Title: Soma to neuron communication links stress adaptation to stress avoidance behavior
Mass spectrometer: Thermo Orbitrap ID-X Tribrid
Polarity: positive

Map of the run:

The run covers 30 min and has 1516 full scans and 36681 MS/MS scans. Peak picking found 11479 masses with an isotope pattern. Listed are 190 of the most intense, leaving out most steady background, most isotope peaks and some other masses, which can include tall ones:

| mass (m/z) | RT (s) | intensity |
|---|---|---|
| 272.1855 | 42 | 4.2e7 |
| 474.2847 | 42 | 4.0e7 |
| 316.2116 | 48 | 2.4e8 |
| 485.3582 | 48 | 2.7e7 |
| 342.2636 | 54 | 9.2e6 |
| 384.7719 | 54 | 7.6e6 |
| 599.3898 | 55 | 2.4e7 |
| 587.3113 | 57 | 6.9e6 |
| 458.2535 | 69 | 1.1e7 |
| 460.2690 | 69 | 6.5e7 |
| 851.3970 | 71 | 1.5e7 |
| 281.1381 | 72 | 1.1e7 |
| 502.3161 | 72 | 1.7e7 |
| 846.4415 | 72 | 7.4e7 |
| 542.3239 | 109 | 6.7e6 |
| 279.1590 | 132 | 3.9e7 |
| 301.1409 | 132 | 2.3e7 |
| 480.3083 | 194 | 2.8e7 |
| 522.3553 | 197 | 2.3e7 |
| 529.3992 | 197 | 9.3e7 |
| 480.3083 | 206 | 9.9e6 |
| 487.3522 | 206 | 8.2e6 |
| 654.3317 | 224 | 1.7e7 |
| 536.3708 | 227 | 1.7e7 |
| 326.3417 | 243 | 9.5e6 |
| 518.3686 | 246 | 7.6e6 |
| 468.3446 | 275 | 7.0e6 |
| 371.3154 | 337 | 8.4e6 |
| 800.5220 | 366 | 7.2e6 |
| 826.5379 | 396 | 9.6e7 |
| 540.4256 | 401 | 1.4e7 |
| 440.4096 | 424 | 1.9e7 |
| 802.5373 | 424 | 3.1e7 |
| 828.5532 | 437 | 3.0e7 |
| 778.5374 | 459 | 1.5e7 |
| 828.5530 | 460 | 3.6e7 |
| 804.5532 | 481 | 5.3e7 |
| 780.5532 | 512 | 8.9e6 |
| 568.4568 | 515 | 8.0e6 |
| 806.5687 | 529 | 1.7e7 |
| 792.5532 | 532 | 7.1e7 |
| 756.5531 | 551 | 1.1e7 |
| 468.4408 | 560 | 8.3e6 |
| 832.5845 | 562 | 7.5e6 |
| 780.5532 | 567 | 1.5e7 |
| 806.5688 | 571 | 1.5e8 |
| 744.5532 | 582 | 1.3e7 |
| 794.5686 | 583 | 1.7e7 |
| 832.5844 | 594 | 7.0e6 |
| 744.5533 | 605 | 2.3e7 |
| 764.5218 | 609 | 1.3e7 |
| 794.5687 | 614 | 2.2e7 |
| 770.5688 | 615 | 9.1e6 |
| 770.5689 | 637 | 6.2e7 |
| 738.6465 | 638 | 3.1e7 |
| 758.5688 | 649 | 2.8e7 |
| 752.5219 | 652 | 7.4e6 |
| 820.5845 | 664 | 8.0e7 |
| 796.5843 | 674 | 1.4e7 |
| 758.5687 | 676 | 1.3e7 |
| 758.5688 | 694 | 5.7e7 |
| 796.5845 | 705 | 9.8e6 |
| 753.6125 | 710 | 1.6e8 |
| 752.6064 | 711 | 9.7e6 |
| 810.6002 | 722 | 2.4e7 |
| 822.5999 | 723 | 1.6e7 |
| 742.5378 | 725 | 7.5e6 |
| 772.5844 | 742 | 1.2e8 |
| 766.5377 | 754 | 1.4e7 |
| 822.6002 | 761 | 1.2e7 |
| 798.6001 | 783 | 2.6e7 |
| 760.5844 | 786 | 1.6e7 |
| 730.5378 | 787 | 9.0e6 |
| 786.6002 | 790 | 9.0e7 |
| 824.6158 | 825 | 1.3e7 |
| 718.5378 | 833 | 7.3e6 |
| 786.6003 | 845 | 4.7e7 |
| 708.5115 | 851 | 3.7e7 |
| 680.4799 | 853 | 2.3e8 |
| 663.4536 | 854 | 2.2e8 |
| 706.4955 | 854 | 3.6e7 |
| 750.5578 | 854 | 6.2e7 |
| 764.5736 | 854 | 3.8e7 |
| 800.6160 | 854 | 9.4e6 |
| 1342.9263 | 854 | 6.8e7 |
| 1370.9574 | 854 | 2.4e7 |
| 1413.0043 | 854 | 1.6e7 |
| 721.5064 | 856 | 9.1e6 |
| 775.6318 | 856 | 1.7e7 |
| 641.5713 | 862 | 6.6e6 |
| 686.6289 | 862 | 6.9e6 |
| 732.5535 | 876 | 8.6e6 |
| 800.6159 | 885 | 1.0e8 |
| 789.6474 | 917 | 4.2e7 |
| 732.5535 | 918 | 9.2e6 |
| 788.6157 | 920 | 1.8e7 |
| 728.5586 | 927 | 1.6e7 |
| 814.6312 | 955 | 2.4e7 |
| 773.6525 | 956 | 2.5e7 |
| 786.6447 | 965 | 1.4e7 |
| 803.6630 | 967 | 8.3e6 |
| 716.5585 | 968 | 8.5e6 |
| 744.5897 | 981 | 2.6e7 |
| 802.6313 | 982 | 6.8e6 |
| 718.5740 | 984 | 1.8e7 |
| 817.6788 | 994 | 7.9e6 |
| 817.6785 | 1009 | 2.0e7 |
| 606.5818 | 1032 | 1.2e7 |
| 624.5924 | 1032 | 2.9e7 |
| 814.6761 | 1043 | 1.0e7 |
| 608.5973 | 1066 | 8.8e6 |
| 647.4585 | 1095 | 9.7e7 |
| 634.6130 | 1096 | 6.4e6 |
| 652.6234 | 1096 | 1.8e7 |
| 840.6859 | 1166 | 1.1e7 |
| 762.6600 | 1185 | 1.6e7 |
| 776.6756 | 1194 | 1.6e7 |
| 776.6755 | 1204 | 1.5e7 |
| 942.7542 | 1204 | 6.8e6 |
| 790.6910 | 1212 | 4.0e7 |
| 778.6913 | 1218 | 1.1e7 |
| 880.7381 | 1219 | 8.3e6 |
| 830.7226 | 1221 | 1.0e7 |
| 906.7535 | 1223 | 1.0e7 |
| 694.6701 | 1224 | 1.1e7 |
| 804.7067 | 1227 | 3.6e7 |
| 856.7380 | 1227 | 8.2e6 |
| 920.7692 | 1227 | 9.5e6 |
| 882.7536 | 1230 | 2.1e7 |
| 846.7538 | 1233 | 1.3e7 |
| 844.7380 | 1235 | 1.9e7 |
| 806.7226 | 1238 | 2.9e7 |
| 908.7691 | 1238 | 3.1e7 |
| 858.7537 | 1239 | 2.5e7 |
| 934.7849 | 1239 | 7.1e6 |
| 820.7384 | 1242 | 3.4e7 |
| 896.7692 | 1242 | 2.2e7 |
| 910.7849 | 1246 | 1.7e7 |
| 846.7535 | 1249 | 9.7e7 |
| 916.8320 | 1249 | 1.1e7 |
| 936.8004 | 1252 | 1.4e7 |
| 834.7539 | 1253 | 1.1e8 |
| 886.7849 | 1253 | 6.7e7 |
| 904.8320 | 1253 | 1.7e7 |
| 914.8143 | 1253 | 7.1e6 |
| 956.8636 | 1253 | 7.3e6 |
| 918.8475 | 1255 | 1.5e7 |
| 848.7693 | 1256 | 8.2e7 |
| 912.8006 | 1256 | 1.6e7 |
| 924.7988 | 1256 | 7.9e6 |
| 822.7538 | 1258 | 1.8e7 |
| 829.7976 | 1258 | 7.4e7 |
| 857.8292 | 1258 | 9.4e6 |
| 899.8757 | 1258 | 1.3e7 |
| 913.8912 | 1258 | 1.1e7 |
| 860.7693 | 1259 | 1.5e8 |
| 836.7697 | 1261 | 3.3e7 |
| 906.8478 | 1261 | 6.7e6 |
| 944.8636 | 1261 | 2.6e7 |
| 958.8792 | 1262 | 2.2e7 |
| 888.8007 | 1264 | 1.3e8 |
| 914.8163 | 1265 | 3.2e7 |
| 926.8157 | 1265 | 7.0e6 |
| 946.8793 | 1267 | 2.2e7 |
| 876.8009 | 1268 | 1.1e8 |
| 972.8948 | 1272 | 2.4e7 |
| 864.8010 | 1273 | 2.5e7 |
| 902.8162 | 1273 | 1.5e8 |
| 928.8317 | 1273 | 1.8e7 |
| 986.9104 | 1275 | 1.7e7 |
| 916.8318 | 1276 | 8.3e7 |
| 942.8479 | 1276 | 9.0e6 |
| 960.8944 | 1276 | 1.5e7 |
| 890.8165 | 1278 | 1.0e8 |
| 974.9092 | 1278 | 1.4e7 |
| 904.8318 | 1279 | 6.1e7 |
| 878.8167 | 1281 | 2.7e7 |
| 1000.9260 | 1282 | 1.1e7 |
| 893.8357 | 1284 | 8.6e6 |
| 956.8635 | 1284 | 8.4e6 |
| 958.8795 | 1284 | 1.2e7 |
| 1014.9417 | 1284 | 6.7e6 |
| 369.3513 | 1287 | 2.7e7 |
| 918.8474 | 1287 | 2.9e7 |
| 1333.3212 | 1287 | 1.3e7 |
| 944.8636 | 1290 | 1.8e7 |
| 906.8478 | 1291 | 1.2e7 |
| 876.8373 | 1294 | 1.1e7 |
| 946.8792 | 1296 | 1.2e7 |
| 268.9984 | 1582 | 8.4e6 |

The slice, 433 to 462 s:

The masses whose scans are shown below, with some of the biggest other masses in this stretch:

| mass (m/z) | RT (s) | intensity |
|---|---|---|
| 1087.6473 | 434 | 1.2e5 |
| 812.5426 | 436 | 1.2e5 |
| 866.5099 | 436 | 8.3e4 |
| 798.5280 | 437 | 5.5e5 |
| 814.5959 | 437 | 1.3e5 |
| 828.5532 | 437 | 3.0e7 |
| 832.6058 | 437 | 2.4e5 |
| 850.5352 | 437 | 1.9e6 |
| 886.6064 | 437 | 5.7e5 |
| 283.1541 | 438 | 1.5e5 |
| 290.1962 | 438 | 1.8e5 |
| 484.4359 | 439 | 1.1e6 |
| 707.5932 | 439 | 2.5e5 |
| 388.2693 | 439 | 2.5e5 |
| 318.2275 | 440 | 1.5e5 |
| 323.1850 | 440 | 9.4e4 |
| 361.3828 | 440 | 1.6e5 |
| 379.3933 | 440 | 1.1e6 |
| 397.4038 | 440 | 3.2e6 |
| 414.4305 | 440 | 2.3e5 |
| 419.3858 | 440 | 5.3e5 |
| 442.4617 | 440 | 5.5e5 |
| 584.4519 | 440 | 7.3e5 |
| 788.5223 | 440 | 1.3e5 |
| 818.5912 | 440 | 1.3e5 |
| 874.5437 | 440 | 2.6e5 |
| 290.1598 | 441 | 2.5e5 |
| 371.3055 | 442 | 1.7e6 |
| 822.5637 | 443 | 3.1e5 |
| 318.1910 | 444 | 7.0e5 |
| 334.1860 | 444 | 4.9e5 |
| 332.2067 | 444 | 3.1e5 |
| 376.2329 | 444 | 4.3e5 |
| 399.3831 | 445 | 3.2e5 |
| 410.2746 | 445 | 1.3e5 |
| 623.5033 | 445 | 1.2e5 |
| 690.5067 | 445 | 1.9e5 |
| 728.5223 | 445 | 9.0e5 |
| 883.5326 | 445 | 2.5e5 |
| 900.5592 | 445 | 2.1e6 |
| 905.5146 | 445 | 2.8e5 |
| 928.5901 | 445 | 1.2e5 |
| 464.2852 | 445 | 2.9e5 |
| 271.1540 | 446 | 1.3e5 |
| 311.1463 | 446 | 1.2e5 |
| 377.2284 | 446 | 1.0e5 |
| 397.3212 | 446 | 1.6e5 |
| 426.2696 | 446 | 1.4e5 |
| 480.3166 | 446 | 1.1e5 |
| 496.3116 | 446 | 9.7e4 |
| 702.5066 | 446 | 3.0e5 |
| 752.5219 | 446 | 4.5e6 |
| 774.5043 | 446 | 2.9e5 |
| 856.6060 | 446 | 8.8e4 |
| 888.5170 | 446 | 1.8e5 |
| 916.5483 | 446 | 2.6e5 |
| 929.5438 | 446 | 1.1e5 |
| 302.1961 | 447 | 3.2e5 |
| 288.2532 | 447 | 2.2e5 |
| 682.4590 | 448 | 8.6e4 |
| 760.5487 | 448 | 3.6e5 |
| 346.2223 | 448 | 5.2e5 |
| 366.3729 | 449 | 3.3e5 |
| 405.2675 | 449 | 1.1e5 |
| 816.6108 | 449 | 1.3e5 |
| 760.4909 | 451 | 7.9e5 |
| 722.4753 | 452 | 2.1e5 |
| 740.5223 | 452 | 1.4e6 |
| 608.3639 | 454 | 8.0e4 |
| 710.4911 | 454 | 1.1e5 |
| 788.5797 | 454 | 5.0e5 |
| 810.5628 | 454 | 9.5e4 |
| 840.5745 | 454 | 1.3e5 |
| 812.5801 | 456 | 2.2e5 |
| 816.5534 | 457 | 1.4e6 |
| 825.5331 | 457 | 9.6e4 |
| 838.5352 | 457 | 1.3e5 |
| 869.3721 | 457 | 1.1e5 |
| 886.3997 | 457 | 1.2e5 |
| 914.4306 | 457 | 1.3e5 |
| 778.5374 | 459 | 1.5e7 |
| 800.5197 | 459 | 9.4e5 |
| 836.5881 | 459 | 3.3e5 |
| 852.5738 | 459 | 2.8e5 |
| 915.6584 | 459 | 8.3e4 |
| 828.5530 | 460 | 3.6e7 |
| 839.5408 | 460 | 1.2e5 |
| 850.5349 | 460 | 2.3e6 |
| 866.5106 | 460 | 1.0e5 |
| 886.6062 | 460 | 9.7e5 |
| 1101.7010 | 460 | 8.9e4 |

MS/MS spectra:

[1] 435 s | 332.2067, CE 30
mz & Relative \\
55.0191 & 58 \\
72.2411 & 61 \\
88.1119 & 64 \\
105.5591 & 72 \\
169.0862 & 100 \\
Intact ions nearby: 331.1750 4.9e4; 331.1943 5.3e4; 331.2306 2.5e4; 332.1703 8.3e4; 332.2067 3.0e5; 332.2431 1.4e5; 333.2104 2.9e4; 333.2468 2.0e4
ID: Ion formula probably C16H30NO6+. A better scan would help confirm this.

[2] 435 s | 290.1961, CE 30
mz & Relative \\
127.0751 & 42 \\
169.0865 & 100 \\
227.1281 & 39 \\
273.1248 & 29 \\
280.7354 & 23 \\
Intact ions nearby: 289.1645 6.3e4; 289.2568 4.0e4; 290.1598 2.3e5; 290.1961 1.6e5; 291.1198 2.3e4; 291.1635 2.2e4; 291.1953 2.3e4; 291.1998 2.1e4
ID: Ion formula probably C14H28NO5+. A better scan would help confirm this. Some main peaks are unassigned, so the spectrum may be mixed. The spectrum may be mixed.

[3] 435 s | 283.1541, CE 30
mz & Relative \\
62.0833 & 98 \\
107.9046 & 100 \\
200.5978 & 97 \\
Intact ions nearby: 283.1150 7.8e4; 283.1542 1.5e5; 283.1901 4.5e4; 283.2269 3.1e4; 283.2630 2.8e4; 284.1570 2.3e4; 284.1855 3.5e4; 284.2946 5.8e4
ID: Ion formula probably C15H23O5+. A better scan would help confirm this. Some main peaks are unassigned, so the spectrum may be mixed. The spectrum may be mixed.

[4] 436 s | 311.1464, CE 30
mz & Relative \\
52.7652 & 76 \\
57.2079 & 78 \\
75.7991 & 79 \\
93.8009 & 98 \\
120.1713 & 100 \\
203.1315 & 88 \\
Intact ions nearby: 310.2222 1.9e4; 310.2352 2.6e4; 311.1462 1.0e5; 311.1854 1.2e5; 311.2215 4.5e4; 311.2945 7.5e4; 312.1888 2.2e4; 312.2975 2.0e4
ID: Ion formula probably C14H24NaO6+. Another ion of the same compound would help confirm this. Some main peaks are unassigned, so the spectrum may be mixed. The spectrum may be mixed.

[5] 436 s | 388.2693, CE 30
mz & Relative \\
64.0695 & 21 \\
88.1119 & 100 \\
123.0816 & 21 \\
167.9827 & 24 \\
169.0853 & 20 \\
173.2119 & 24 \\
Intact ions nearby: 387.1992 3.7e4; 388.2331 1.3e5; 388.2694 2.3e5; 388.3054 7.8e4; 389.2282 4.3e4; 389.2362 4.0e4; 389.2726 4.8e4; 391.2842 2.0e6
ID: Ion formula probably C20H38NO6+. A better scan would help confirm this. The spectrum may be mixed.
Fragment ions: 88.1119 = C5H14N+; 169.0853 = C9H13O3+

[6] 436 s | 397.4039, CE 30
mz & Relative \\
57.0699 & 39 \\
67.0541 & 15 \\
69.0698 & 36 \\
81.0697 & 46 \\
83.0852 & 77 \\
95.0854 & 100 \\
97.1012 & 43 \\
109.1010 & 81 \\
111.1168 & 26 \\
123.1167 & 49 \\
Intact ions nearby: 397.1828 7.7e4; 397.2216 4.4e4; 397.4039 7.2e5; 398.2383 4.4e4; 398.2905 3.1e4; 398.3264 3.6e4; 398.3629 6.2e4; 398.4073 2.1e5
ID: Composition C26H53O2+; not identified further.
Fragment ions: 57.0699 = C4H9+; 67.0541 = C5H7+; 69.0698 = C5H9+; 81.0697 = C6H9+; 83.0852 = C6H11+; 95.0854 = C7H11+; 97.1012 = C7H13+; 109.1010 = C8H13+; 111.1168 = C8H15+; 123.1167 = C9H15+

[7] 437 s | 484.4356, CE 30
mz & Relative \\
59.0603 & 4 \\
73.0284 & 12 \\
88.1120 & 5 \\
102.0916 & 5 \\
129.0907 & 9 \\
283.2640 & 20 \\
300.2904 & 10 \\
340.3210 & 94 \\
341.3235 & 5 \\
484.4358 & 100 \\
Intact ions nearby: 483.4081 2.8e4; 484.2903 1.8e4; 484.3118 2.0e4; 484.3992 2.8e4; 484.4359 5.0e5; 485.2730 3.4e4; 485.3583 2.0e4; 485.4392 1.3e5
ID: Composition C29H58NO4+; not identified further. Likely class: Fatty Acyls.
Fragment ions: 73.0284 = C3H5O2+; 88.1120 = C5H14N+; 102.0916 = C5H12NO+; 129.0907 = C7H13O2+; 340.3210 = C21H42NO2+; 484.4358 = C29H58NO4+ (precursor)

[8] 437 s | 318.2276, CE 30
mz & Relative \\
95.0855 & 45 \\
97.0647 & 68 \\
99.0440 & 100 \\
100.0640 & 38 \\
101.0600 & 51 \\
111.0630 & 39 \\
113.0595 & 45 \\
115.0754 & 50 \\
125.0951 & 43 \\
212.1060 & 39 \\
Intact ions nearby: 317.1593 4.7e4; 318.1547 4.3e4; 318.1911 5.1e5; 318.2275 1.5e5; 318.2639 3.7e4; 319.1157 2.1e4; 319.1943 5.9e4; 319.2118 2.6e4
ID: Ion formula probably C16H32NO5+. The spectrum may be mixed.
Fragment ions: 95.0855 = C7H11+; 97.0647 = C6H9O+; 99.0440 = C5H7O2+; 101.0600 = C5H9O2+; 113.0595 = C6H9O2+; 115.0754 = C6H11O2+; 125.0951 = C8H13O+

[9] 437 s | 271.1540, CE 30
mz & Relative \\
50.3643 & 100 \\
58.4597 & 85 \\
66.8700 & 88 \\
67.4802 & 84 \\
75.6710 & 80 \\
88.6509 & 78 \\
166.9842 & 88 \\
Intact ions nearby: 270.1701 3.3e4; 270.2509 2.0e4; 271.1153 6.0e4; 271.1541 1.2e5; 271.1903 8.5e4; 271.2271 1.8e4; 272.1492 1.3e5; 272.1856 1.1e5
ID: Ion formula probably C14H23O5+. Another ion of the same compound would help confirm this. Some main peaks are unassigned, so the spectrum may be mixed. The spectrum may be mixed.

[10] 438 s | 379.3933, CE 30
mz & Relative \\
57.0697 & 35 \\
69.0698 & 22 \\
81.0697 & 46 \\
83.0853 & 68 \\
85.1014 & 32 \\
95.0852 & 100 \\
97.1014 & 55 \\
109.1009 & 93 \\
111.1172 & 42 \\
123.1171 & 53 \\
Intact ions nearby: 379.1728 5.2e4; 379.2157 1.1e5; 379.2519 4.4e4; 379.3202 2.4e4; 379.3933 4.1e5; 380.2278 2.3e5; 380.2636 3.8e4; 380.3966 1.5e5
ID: Composition C26H51O+; not identified further.
Fragment ions: 57.0697 = C4H9+; 69.0698 = C5H9+; 81.0697 = C6H9+; 83.0853 = C6H11+; 85.1014 = C6H13+; 95.0852 = C7H11+; 97.1014 = C7H13+; 109.1009 = C8H13+; 111.1172 = C8H15+; 123.1171 = C9H15+

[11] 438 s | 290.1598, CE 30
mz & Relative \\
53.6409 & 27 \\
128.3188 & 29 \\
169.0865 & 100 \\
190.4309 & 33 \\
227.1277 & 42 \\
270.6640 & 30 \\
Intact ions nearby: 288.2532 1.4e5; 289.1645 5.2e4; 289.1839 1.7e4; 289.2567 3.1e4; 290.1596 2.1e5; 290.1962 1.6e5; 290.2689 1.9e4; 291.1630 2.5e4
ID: Likely formula C13H20O6 ([M+NH4]+, ion C13H24NO6+). A better scan would help confirm this.
Fragment ions: 169.0865 = C9H13O3+; 227.1277 = C12H19O4+

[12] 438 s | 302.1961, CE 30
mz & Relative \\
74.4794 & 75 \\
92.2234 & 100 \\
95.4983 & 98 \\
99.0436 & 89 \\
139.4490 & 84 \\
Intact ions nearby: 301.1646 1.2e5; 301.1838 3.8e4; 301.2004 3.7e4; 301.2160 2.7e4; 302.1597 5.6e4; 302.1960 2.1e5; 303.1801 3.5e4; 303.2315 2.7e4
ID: Ion formula probably C15H28NO5+. A better scan would help confirm this. Some main peaks are unassigned, so the spectrum may be mixed.

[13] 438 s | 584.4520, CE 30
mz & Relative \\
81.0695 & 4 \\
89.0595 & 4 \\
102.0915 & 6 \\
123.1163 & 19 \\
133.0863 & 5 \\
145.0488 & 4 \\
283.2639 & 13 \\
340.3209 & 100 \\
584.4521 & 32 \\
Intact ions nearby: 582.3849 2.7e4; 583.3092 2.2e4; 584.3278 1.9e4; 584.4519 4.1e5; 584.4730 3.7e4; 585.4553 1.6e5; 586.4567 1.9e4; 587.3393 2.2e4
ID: Composition C33H62NO7+; not identified further.
Fragment ions: 81.0695 = C6H9+; 102.0915 = C5H12NO+; 123.1163 = C9H15+; 340.3209 = C21H42NO2+; 584.4521 = C33H62NO7+ (precursor)

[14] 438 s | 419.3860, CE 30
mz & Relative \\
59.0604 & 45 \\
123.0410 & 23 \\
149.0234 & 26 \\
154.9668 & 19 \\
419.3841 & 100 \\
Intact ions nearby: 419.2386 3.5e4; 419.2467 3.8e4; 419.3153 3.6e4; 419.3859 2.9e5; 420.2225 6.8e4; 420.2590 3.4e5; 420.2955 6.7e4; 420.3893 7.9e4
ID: Composition C26H52NaO2+; not identified further. Another ion of the same compound would help confirm this.

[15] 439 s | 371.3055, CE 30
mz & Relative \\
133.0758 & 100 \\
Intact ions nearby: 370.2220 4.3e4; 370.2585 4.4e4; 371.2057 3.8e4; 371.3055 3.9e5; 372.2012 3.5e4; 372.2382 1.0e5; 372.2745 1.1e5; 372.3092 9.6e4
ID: Likely formula C24H38N2O ([M+H]+, ion C24H39N2O+).
Fragment ions: 133.0758 = C8H9N2+

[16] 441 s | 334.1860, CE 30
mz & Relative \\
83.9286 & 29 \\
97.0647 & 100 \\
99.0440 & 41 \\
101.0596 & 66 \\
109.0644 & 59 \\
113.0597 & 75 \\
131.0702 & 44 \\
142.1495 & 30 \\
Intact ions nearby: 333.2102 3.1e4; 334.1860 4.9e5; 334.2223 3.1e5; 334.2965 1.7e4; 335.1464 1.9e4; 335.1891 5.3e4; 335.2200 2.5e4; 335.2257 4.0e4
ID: Composition C15H28NO7+; not identified further.
Fragment ions: 97.0647 = C6H9O+; 99.0440 = C5H7O2+; 101.0596 = C5H9O2+; 109.0644 = C7H9O+; 113.0597 = C6H9O2+; 131.0702 = C6H11O3+

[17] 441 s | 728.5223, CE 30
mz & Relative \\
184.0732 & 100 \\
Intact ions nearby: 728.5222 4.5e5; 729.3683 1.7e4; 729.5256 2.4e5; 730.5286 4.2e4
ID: [M+H]+ of PC 32:3, C40H74NO8P (rule-based lipid annotation).
Fragment ions: 184.0732 = C5H15NO4P+

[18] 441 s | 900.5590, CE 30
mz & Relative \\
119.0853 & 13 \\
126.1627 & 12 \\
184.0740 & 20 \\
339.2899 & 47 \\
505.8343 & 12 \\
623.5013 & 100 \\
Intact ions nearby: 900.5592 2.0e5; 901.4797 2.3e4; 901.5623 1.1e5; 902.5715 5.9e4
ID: Lipid: PI 38:6 (C47H79O13P, [M+NH4]+). Only the total of carbons and double bonds is known.
Fragment ions: 119.0853 = C9H11+

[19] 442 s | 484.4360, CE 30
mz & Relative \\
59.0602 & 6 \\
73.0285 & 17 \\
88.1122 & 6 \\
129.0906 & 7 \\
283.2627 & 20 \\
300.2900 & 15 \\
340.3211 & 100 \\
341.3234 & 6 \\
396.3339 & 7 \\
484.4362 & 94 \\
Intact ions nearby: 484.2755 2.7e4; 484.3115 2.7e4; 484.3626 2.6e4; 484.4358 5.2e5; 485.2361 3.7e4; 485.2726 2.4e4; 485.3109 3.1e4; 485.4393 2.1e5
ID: Composition C29H58NO4+; not identified further.
Fragment ions: 73.0285 = C3H5O2+; 88.1122 = C5H14N+; 129.0906 = C7H13O2+; 283.2627 = C18H35O2+; 300.2900 = C18H38NO2+; 340.3211 = C21H42NO2+; 484.4362 = C29H58NO4+ (precursor)

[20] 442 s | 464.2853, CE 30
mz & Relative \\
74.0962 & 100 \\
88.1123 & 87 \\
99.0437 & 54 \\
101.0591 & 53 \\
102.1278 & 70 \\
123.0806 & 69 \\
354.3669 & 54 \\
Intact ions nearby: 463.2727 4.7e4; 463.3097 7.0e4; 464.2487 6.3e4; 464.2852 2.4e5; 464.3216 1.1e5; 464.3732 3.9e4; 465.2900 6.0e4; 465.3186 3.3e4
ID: Ion formula probably C22H42NO9+. Another ion of the same compound would help confirm this.
Fragment ions: 74.0962 = C4H12N+; 88.1123 = C5H14N+; 99.0437 = C5H7O2+; 101.0591 = C5H9O2+; 102.1278 = C6H16N+; 123.0806 = C8H11O+

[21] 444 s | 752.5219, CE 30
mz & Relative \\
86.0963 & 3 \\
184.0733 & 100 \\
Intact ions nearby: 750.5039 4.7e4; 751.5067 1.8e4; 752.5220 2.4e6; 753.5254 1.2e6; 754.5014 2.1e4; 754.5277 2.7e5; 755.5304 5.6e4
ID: Likely formula C42H74NO8P ([M+H]+, ion C42H75NO8P+).
Fragment ions: 184.0733 = C5H15NO4P+

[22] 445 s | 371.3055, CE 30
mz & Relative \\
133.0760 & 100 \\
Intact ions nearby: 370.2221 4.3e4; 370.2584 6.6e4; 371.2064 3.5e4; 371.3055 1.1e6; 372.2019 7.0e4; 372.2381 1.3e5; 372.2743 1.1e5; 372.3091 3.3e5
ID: Likely formula C24H38N2O ([M+H]+, ion C24H39N2O+).
Fragment ions: 133.0760 = C8H9N2+

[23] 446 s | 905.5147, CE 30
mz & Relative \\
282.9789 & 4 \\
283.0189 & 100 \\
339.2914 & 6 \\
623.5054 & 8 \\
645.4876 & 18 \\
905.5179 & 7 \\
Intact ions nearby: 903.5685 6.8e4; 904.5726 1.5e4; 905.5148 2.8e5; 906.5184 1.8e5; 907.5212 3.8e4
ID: Elutes with scan 18, and the two masses fit one molecule, C47H79O13P, as [M+NH4]+ there and [M+Na]+ here. Lipid PI 38:6 (C47H79O13P, [M+Na]+); chains and positions are not fixed.
Fragment ions: 283.0189 = C6H13NaO9P+; 645.4876 = C43H65O4+; 905.5179 = C47H79NaO13P+ (precursor)

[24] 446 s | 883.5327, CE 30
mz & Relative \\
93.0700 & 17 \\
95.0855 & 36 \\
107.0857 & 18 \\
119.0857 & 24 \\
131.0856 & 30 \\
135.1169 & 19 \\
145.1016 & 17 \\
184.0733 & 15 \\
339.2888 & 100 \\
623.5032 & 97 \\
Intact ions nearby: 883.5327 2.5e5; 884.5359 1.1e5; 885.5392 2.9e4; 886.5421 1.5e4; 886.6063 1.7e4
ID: Likely formula C47H79O13P ([M+H]+, ion C47H80O13P+).
Fragment ions: 93.0700 = C7H9+; 95.0855 = C7H11+; 107.0857 = C8H11+; 119.0857 = C9H11+; 131.0856 = C10H11+; 135.1169 = C10H15+; 145.1016 = C11H13+; 339.2888 = C21H39O3+; 623.5032 = C41H67O4+

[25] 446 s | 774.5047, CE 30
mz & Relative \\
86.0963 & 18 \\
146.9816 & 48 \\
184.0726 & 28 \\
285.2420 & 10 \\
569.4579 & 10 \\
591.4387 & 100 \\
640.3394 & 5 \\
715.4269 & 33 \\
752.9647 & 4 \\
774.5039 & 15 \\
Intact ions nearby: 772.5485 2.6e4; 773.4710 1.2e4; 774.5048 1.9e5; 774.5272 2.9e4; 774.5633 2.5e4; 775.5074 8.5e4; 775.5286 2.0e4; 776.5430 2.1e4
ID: Appears at about the same time as scan 21, and together they fit one molecule, C42H74NO8P, as [M+H]+ there and [M+Na]+ here. So this ion is probably C42H74NNaO8P+.
Fragment ions: 86.0963 = C5H12N+; 146.9816 = C2H5NaO4P+; 285.2420 = C17H33O3+; 774.5039 = C42H74NNaO8P+ (precursor)

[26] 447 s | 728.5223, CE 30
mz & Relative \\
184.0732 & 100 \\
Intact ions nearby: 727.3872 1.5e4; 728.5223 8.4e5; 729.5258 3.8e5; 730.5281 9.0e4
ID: Lipid PC 32:3 (C40H74NO8P, [M+H]+); chains and positions are not fixed.
Fragment ions: 184.0732 = C5H15NO4P+

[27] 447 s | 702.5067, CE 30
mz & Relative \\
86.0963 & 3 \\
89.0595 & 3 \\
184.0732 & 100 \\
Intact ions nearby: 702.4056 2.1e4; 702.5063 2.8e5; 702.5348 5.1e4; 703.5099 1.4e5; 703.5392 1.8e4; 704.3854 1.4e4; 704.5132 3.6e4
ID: Level 3: PC 30:2 | C38H72NO8P | [M+H]+.
Fragment ions: 184.0732 = C5H15NO4P+

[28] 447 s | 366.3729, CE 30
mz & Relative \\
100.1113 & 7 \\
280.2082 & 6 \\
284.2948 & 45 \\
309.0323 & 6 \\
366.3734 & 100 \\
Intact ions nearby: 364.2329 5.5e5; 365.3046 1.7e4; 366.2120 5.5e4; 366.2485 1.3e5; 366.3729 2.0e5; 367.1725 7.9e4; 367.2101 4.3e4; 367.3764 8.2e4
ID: Composition C24H48NO+; not identified further.
Fragment ions: 100.1113 = C6H14N+; 284.2948 = C18H38NO+; 366.3734 = C24H48NO+ (precursor)
Chance of each structure for C24H47NO [M+H]+: N-cyclohexyloctadecanamide, CCCCCCCCCCCCCCCCCC(=O)NC1CCCCC1, p=9%; N-(3-ethylcyclobutyl)octadecanamide, CCCCCCCCCCCCCCCCCC(=O)NC1CC(CC)C1, p=4%; something else, p=87%

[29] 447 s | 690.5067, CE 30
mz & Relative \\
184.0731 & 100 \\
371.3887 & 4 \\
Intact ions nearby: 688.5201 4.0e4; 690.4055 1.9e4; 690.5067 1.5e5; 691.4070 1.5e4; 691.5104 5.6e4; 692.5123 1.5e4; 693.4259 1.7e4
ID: PC 29:1, C37H72NO8P, [M+H]+; phosphatidylcholine by its class-specific fragments. Sum composition; the individual chains are not resolved.
Fragment ions: 184.0731 = C5H15NO4P+

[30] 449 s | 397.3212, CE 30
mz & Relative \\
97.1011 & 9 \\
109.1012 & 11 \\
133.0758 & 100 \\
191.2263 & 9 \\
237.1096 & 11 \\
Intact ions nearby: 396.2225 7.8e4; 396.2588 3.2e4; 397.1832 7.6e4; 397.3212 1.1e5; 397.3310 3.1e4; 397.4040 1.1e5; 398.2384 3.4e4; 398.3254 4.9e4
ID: Composition C26H41N2O+; not identified further.
Fragment ions: 97.1011 = C7H13+; 109.1012 = C8H13+; 133.0758 = C8H9N2+

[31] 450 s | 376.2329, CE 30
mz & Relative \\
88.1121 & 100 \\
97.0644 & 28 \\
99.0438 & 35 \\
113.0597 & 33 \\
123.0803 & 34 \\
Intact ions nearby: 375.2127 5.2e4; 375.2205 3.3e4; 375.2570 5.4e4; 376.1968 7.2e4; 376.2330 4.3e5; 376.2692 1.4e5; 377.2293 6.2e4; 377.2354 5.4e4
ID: Ion formula probably C18H34NO7+.
Fragment ions: 88.1121 = C5H14N+; 97.0644 = C6H9O+; 99.0438 = C5H7O2+; 113.0597 = C6H9O2+; 123.0803 = C8H11O+

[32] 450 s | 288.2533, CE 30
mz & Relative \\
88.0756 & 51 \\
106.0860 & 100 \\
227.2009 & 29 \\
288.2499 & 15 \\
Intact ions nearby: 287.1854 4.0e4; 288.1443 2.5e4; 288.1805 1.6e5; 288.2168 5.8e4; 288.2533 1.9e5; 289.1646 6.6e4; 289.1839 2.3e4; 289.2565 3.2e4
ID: [M+H]+ of C16H33NO3: Lauryl diethanolamide, CCCCCCCCCCCC(=O)N(CCO)CCO, or an isomer much like it. Likely class: Fatty Acyls.
Fragment ions: 88.0756 = C4H10NO+; 106.0860 = C4H12NO2+; 227.2009 = C14H27O2+; 288.2499 = C16H34NO3+ (precursor)
Chance of each structure for C16H33NO3 [M+H]+: Lauryl diethanolamide, CCCCCCCCCCCC(=O)N(CCO)CCO, p=16%; something else, p=84%

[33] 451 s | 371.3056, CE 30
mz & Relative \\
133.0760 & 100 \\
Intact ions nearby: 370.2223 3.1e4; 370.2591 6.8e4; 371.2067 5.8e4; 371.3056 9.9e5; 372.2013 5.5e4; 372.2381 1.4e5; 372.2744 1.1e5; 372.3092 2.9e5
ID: Likely formula C24H38N2O ([M+H]+, ion C24H39N2O+).
Fragment ions: 133.0760 = C8H9N2+

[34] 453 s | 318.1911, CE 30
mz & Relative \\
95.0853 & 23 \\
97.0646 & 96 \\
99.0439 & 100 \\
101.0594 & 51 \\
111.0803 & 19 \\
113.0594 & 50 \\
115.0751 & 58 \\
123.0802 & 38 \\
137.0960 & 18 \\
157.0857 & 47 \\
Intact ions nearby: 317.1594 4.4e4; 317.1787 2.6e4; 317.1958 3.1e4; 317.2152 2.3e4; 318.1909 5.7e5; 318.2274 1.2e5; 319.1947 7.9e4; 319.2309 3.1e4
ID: Composition C15H28NO6+; not identified further.
Fragment ions: 95.0853 = C7H11+; 97.0646 = C6H9O+; 99.0439 = C5H7O2+; 101.0594 = C5H9O2+; 111.0803 = C7H11O+; 113.0594 = C6H9O2+; 115.0751 = C6H11O2+; 123.0802 = C8H11O+; 137.0960 = C9H13O+; 157.0857 = C8H13O3+

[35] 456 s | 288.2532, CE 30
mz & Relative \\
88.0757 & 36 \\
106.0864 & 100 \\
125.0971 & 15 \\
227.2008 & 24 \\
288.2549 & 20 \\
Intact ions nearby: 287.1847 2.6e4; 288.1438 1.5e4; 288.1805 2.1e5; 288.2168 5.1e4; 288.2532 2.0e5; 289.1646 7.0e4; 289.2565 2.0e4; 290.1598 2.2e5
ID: [M+H]+ of C16H33NO3: Lauryl diethanolamide, CCCCCCCCCCCC(=O)N(CCO)CCO, or an isomer much like it. Likely class: Fatty Acyls.
Fragment ions: 88.0757 = C4H10NO+; 106.0864 = C4H12NO2+; 227.2008 = C14H27O2+; 288.2549 = C16H34NO3+ (precursor)
Chance of each structure for C16H33NO3 [M+H]+: Lauryl diethanolamide, CCCCCCCCCCCC(=O)N(CCO)CCO, p=16%; something else, p=84%

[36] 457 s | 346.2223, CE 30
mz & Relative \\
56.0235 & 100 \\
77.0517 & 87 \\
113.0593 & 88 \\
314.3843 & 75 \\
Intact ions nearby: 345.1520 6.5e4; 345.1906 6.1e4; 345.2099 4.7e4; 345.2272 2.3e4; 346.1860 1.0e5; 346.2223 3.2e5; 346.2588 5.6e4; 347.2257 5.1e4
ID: Ion formula probably C17H32NO6+. A better scan would help confirm this. Some main peaks are unassigned, so the spectrum may be mixed.

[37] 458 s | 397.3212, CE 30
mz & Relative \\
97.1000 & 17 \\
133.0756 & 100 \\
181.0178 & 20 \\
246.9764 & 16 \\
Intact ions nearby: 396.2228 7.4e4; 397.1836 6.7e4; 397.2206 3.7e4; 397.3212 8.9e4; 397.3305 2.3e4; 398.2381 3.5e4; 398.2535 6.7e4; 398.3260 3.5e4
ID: Ion formula probably C26H41N2O+. The spectrum may be mixed.
Fragment ions: 97.1000 = C7H13+; 133.0756 = C8H9N2+

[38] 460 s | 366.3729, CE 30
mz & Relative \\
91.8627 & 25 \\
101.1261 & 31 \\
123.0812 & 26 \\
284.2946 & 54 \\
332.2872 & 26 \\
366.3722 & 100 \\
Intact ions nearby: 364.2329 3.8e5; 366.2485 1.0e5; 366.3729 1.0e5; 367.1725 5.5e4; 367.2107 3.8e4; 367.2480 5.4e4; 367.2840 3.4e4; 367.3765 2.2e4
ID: Ion formula probably C24H48NO+. The spectrum may be mixed.

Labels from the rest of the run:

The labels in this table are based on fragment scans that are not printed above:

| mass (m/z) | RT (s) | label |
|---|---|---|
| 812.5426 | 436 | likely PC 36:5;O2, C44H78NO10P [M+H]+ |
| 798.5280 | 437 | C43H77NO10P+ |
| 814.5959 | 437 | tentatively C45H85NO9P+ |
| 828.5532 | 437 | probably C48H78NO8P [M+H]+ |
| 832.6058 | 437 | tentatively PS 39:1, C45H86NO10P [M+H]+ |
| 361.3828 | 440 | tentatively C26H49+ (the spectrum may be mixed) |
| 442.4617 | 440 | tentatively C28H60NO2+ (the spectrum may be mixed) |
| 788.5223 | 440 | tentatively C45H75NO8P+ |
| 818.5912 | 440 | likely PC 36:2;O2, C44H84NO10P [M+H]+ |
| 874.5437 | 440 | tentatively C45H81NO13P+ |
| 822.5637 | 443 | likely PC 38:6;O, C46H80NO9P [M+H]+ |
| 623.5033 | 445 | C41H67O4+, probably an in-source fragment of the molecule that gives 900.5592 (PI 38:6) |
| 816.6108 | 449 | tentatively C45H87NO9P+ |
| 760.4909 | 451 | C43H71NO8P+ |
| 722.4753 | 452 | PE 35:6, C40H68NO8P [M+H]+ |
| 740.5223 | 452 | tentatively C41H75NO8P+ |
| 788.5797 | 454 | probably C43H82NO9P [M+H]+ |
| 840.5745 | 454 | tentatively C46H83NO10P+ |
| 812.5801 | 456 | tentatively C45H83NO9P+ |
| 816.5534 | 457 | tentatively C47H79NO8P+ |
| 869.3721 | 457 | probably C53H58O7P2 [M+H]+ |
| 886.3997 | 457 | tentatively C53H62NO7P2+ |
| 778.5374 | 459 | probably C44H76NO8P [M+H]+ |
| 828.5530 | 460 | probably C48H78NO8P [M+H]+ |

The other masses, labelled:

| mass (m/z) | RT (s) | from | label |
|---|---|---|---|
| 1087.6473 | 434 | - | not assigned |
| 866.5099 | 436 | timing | probably [M+K]+ of the molecule that gives 828.5532 (C48H78NO8P) |
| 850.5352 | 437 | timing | probably [M+Na]+ of the molecule that gives 828.5532 (C48H78NO8P) |
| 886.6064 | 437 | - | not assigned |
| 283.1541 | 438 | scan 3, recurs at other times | tentatively C15H23O5+ (the spectrum may be mixed) (perhaps background, or a peak's tail) |
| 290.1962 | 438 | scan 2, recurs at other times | tentatively C14H28NO5+ (the spectrum may be mixed) (perhaps background, or a peak's tail) |
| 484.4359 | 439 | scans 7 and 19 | C29H58NO4+ |
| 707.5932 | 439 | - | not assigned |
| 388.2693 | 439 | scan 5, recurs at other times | tentatively C20H38NO6+ (the spectrum may be mixed) (perhaps background, or a peak's tail) |
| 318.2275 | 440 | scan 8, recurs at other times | tentatively C16H32NO5+ (the spectrum may be mixed) (perhaps background, or a peak's tail) |
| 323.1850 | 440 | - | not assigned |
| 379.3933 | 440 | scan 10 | C26H51O+ |
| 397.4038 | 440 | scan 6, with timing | probably [M+H]+ of the molecule that gives 419.3858 (C26H52O2) |
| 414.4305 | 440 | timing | probably [M+NH4]+ of the molecule that gives 419.3858 (C26H52O2) |
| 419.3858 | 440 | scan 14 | probably C26H52NaO2+, which with 397.4038 and 414.4305 fits [M+Na]+ of C26H52O2 |
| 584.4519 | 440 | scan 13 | C33H62NO7+ |
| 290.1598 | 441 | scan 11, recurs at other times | probably C13H20O6 [M+NH4]+ (perhaps background, or a peak's tail) |
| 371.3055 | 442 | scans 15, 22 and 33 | probably C24H38N2O [M+H]+ |
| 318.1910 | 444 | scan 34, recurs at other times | C15H28NO6+ (perhaps background, or a peak's tail) |
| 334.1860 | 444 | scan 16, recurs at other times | C15H28NO7+ (perhaps background, or a peak's tail) |
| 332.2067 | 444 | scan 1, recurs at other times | tentatively C16H30NO6+ (perhaps background, or a peak's tail) |
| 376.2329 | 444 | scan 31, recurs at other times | tentatively C18H34NO7+ (perhaps background, or a peak's tail) |
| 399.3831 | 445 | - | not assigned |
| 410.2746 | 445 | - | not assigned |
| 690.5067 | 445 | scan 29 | PC 29:1, C37H72NO8P [M+H]+ |
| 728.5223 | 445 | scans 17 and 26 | PC 32:3, C40H74NO8P [M+H]+ |
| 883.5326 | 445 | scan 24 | probably C47H79O13P [M+H]+ |
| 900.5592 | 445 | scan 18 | PI 38:6, C47H79O13P [M+NH4]+ |
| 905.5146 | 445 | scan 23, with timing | probably [M+Na]+ of the molecule that gives 900.5592 (PI 38:6) |
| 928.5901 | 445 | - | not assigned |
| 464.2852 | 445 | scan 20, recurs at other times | tentatively C22H42NO9+ (perhaps background, or a peak's tail) |
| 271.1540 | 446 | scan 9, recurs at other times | tentatively C14H23O5+ (the spectrum may be mixed) (perhaps background, or a peak's tail) |
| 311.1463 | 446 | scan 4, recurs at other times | tentatively C14H24NaO6+ (the spectrum may be mixed) (perhaps background, or a peak's tail) |
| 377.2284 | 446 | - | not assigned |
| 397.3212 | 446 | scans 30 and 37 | C26H41N2O+ |
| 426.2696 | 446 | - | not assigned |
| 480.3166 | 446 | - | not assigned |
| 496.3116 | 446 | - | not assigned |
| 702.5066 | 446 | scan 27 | PC 30:2, C38H72NO8P [M+H]+ |
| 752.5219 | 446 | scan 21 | probably C42H74NO8P [M+H]+ |
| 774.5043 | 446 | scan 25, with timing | probably [M+Na]+ of the molecule that gives 752.5219 (C42H74NO8P) |
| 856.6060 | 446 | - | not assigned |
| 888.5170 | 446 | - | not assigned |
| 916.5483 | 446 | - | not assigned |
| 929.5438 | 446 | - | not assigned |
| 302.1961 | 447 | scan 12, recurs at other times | tentatively C15H28NO5+ (the spectrum may be mixed) (perhaps background, or a peak's tail) |
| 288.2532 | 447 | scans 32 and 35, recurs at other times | Lauryl diethanolamide or an isomer, C16H33NO3 [M+H]+, usually a lab contaminant (perhaps background, or a peak's tail) |
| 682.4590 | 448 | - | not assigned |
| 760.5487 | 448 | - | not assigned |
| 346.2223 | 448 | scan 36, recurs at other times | tentatively C17H32NO6+ (the spectrum may be mixed) (perhaps background, or a peak's tail) |
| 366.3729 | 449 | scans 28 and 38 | C24H48NO+ |
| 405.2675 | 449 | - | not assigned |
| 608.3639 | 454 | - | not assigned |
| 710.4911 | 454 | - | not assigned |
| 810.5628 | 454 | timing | probably [M+Na]+ of the molecule that gives 788.5797 (C43H82NO9P) |
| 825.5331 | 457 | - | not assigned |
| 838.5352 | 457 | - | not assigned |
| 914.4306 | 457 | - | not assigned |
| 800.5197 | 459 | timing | probably [M+Na]+ of the molecule that gives 778.5374 (C44H76NO8P) |
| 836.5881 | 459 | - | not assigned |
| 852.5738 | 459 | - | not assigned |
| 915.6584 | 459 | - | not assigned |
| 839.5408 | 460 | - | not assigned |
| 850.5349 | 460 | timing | probably [M+Na]+ of the molecule that gives 828.5530 (C48H78NO8P) |
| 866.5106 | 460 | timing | probably [M+K]+ of the molecule that gives 828.5530 (C48H78NO8P) |
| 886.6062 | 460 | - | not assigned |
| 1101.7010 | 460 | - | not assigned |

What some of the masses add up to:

- At 437 s, 3 masses probably come from one molecule, C48H78NO8P: 828.5532 [M+H]+, 850.5352 [M+Na]+ and 866.5099 [M+K]+.
- At 440 s, 3 masses probably come from one molecule, C26H52O2: 419.3858 [M+Na]+, 397.4038 [M+H]+ and 414.4305 [M+NH4]+.
- At 445 s, 3 masses probably come from one molecule, PI 38:6 (C47H79O13P): 900.5592 [M+NH4]+, 905.5146 [M+Na]+ and 623.5033 fragment.
- At 446 s, 2 masses probably come from one molecule, C42H74NO8P: 752.5219 [M+H]+ and 774.5043 [M+Na]+.
- At 454 s, 2 masses probably come from one molecule, C43H82NO9P: 788.5797 [M+H]+ and 810.5628 [M+Na]+.
- At 459 s, 2 masses probably come from one molecule, C44H76NO8P: 778.5374 [M+H]+ and 800.5197 [M+Na]+.
- At 460 s, 3 masses probably come from one molecule, C48H78NO8P: 828.5530 [M+H]+, 850.5349 [M+Na]+ and 866.5106 [M+K]+.